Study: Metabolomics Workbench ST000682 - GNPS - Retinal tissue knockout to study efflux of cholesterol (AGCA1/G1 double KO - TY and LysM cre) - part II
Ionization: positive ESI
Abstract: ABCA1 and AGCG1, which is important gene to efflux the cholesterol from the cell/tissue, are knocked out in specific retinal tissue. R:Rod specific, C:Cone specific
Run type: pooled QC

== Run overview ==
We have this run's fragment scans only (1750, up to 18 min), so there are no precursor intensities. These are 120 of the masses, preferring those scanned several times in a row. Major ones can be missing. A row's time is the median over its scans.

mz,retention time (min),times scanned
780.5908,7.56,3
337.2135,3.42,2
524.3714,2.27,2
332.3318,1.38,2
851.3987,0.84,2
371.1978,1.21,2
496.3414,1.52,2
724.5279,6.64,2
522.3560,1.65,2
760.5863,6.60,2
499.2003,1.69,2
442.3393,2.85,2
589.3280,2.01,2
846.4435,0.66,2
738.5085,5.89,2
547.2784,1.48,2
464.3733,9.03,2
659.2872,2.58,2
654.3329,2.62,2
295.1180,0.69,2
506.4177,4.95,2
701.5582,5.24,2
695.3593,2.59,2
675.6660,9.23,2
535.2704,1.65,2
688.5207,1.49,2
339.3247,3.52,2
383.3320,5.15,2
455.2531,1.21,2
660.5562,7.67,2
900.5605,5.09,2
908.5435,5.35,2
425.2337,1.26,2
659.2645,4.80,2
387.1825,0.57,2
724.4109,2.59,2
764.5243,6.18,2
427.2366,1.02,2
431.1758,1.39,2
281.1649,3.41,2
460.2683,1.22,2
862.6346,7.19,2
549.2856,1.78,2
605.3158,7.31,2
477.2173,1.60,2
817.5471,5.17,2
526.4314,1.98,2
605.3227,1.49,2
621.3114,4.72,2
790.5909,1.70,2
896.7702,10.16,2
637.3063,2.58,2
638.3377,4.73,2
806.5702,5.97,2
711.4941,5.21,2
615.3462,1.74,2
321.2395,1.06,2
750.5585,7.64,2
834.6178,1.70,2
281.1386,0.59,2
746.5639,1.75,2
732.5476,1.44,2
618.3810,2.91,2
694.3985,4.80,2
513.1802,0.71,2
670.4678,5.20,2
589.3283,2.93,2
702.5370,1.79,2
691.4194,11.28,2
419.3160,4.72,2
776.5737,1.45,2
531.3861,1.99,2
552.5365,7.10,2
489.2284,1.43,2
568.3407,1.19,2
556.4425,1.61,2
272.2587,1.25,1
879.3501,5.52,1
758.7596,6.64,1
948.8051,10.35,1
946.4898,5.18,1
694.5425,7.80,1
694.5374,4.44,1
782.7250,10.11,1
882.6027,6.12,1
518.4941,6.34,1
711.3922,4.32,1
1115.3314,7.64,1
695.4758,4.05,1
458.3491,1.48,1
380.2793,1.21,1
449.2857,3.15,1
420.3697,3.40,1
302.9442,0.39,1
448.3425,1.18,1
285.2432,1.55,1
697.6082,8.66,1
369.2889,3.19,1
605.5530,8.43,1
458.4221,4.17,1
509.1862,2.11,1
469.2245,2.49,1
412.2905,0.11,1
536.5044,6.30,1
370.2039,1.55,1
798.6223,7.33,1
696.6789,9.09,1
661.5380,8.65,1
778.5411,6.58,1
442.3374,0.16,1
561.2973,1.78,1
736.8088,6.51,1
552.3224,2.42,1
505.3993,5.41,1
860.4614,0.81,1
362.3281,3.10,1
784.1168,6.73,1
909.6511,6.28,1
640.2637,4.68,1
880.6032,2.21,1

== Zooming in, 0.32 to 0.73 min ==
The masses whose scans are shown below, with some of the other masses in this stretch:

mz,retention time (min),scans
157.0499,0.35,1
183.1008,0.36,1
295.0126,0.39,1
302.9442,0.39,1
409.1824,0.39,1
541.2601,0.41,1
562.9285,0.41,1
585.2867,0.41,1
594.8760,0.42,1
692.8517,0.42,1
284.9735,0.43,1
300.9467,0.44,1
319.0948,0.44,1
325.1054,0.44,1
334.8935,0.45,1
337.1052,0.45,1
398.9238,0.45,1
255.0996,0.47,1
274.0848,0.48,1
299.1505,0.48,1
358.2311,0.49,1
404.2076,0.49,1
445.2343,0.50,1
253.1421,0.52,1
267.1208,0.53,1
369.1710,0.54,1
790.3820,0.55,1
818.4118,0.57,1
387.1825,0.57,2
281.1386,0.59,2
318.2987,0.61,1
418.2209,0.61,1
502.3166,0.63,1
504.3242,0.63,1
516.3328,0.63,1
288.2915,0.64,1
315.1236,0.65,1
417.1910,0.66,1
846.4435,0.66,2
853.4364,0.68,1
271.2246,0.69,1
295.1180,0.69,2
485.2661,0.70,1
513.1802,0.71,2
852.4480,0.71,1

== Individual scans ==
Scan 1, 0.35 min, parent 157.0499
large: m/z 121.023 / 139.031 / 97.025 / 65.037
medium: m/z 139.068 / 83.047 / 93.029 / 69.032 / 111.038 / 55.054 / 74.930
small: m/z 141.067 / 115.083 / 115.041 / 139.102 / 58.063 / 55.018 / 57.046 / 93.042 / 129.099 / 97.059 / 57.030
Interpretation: Tentative composition C7H9O4+. The call may need more than this one scan.

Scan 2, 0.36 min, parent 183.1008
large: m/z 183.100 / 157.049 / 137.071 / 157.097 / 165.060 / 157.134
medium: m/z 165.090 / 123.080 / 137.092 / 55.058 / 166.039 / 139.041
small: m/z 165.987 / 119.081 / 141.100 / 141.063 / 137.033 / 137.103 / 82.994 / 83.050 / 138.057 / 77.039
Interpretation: Tentative composition C10H15O3+. The call may need more than this one scan.

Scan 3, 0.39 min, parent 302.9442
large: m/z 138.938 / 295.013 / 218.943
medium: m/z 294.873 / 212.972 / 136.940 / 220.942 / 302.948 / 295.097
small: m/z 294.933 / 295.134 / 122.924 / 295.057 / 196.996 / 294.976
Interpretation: Reads as inorganic or metal-containing ion.

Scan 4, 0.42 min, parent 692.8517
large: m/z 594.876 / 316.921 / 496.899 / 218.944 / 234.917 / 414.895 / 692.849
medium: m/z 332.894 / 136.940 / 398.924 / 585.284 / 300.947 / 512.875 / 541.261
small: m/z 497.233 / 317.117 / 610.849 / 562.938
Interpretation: Reads as inorganic or metal-containing ion.

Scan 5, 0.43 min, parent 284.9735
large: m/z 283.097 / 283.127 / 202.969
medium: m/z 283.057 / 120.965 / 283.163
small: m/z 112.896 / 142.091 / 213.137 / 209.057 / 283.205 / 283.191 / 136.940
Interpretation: Reads as salt cluster ion (C6H9O6Na3K+). This scan alone may not settle the call.

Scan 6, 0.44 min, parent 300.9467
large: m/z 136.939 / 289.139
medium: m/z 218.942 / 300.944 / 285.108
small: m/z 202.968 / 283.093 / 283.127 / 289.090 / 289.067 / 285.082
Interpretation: Reads as salt cluster ion (C4H9O8PNa2K+).

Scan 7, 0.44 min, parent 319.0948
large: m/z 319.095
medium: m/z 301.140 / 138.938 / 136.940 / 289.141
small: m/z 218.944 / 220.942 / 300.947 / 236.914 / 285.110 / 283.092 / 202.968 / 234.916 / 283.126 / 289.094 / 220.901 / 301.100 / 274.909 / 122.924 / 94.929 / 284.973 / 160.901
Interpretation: The ion is C15H20KO5+. Another ion of the same compound would help confirm this.

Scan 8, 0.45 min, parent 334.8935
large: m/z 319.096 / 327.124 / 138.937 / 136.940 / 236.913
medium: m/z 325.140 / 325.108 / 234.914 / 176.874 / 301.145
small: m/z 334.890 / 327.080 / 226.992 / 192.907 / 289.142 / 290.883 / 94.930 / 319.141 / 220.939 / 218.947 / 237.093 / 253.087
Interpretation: Reads as inorganic or metal-containing ion.

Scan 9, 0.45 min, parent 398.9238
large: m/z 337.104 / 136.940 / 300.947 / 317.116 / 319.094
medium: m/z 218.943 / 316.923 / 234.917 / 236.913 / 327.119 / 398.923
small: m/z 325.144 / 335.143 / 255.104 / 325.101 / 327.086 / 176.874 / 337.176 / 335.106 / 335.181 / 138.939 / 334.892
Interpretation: Reads as inorganic or metal-containing ion.

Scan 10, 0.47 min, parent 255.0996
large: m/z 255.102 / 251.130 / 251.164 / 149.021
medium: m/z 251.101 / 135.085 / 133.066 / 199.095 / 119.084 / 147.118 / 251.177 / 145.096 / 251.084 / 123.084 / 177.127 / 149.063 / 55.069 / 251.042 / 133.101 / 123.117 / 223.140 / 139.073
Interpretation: By mass alone: 133.101 C10H13+. No formula scored well. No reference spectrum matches.

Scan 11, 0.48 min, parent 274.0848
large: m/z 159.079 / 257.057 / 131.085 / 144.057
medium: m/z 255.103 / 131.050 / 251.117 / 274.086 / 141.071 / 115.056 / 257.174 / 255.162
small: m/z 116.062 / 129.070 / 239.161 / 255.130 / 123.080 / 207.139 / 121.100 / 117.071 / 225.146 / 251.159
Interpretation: Tentative composition C11H17NO5P+.

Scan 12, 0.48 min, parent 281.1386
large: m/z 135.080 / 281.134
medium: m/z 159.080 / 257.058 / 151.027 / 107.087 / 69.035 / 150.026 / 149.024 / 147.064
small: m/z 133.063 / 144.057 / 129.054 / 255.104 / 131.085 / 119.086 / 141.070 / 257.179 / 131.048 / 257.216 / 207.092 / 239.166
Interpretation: Mass differences fit C6H10O4 to 135.080. By mass alone: 131.085 C10H11+, 119.086 C9H11+. No formula scored well. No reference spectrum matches.

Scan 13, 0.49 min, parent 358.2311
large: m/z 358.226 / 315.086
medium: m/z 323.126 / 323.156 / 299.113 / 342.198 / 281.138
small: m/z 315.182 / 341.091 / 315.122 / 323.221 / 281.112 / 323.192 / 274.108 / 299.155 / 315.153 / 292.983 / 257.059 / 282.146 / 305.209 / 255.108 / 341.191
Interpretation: Mass differences fit H2O + NH3 to 323.192. No formula scored well. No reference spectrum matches.

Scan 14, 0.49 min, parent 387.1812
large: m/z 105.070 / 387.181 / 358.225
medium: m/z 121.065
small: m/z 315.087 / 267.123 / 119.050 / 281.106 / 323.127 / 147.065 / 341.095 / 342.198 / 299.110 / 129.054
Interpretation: [M+H]+ of C22H26O6; best candidate, uncertain: Cc1ccc(C2OC3COC(c4ccc(C)cc4)OC3C(C(O)CO)O2)cc1.
Annotated peaks: 105.070: C8H9+; 119.050: C8H7O+; 121.065: C8H9O+; 267.123: C14H19O5+; 315.087: C17H15O6+ (C5H12 lost); 323.127: C20H19O4+; 387.181: precursor
Chance of each structure for C22H26O6 [M+H]+: Cc1ccc(C2OC3COC(c4ccc(C)cc4)OC3C(C(O)CO)O2)cc1: 61%; Cc1ccccc1C1OC2COC(c3ccccc3C)OC2C(C(O)CO)O1: 3%; other: 36%

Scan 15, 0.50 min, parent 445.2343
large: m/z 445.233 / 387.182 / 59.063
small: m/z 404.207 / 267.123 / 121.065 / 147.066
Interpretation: The ion is C24H33N2O6+. Another ion of the same compound would help confirm this.
Annotated peaks: 121.065: C8H9O+; 267.123: C14H19O5+; 387.182: C22H27O6+ (C2H6N2 lost); 404.207: C22H30NO6+ (C2H3N lost); 445.233: precursor

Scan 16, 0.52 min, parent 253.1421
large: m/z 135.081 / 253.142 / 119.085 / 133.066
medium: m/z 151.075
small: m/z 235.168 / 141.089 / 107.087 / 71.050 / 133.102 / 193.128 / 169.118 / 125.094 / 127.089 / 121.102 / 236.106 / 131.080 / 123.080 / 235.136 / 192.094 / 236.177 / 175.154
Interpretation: Tentative composition C12H22NaO4+.
Annotated peaks: 71.050: C4H7O+; 119.085: C9H11+; 123.080: C8H11O+; 125.094: C6H14NaO+; 135.081: C9H11O+; 141.089: C6H14NaO2+; 151.075: C9H11O2+; 253.142: precursor

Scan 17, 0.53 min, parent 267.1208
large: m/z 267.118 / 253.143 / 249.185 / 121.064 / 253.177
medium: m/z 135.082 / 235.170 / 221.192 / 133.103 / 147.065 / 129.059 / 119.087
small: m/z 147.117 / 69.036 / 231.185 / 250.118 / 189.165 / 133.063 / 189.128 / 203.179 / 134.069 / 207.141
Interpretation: No formula scored well. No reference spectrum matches.

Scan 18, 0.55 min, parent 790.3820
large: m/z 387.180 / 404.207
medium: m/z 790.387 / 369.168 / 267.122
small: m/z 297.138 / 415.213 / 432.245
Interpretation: Appears at about the same time as scan 14, and together they fit one molecule, C22H26O6, as [M+H]+ there and [2M+NH4]+ here. The ion is then C44H56NO12+.
Annotated peaks: 267.122: C14H19O5+; 369.168: C22H25O5+; 387.180: C22H27O6+; 404.207: C22H30NO6+; 415.213: C24H31O6+; 432.245: C17H38NO11+; 790.387: precursor

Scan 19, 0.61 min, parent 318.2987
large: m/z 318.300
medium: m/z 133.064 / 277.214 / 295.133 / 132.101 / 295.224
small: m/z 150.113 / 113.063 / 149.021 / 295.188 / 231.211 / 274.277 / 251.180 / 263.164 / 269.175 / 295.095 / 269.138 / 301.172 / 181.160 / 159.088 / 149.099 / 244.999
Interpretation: No formula scored well. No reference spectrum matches.

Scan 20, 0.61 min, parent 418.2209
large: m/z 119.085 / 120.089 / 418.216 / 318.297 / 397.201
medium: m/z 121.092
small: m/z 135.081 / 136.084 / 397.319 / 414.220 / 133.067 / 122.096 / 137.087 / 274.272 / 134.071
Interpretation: By mass alone: 135.081 C9H11O+, 119.085 C9H11+. No formula scored well. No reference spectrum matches.

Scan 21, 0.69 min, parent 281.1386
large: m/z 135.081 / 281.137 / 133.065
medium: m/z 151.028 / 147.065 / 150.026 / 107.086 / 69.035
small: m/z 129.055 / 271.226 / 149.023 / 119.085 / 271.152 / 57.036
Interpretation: The ion is C15H21O5+.
Annotated peaks: 107.086: C8H11+; 119.085: C9H11+; 129.055: C6H9O3+; 133.065: C9H9O+; 135.081: C9H11O+; 147.065: C6H11O4+; 149.023: C8H5O3+; 281.137: precursor

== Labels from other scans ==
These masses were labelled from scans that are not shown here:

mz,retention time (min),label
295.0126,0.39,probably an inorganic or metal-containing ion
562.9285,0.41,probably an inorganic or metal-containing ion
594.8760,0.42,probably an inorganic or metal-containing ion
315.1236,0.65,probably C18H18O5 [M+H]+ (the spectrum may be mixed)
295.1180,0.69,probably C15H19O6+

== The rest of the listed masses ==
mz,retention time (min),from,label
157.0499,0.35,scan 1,tentatively C7H9O4+
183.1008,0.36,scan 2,tentatively C10H15O3+
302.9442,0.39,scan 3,probably an inorganic or metal-containing ion
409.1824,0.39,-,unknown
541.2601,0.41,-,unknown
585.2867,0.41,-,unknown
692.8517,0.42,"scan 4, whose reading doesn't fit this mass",unknown
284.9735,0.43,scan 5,probably a salt cluster ion
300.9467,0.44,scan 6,probably a salt cluster ion
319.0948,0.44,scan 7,probably C15H20KO5+
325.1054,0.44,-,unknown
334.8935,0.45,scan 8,probably an inorganic or metal-containing ion
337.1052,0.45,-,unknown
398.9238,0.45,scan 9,probably an inorganic or metal-containing ion
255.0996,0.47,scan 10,unknown
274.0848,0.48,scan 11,tentatively C11H17NO5P+
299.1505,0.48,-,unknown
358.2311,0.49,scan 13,unknown
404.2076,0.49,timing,probably [M+NH4]+ of the molecule that gives 387.1825 (C22H26O6)
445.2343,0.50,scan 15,probably C24H33N2O6+
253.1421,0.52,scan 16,tentatively C12H22NaO4+
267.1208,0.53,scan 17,unknown
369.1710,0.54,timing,probably [M+H-H2O]+ of the molecule that gives 387.1825 (C22H26O6)
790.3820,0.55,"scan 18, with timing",probably [2M+NH4]+ of the molecule that gives 387.1825 (C22H26O6)
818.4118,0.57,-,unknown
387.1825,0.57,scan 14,"tentatively Cc1ccc(C2OC3COC(c4ccc(C)cc4)OC3C(C(O)CO)O2)cc1, C22H26O6 [M+H]+"
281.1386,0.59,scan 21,C15H21O5+
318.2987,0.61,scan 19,unknown
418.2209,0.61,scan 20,unknown
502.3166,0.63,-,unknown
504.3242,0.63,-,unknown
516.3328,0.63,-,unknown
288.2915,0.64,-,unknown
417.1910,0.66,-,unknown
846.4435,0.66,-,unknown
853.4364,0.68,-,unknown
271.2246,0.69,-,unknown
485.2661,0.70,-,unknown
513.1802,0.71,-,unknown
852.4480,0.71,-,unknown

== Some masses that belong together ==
- At 0.57 min, 4 masses probably come from one molecule, tentatively Cc1ccc(C2OC3COC(c4ccc(C)cc4)OC3C(C(O)CO)O2)cc1 (C22H26O6): 387.1825 [M+H]+, 404.2076 [M+NH4]+, 369.1710 [M+H-H2O]+ and 790.3820 [2M+NH4]+.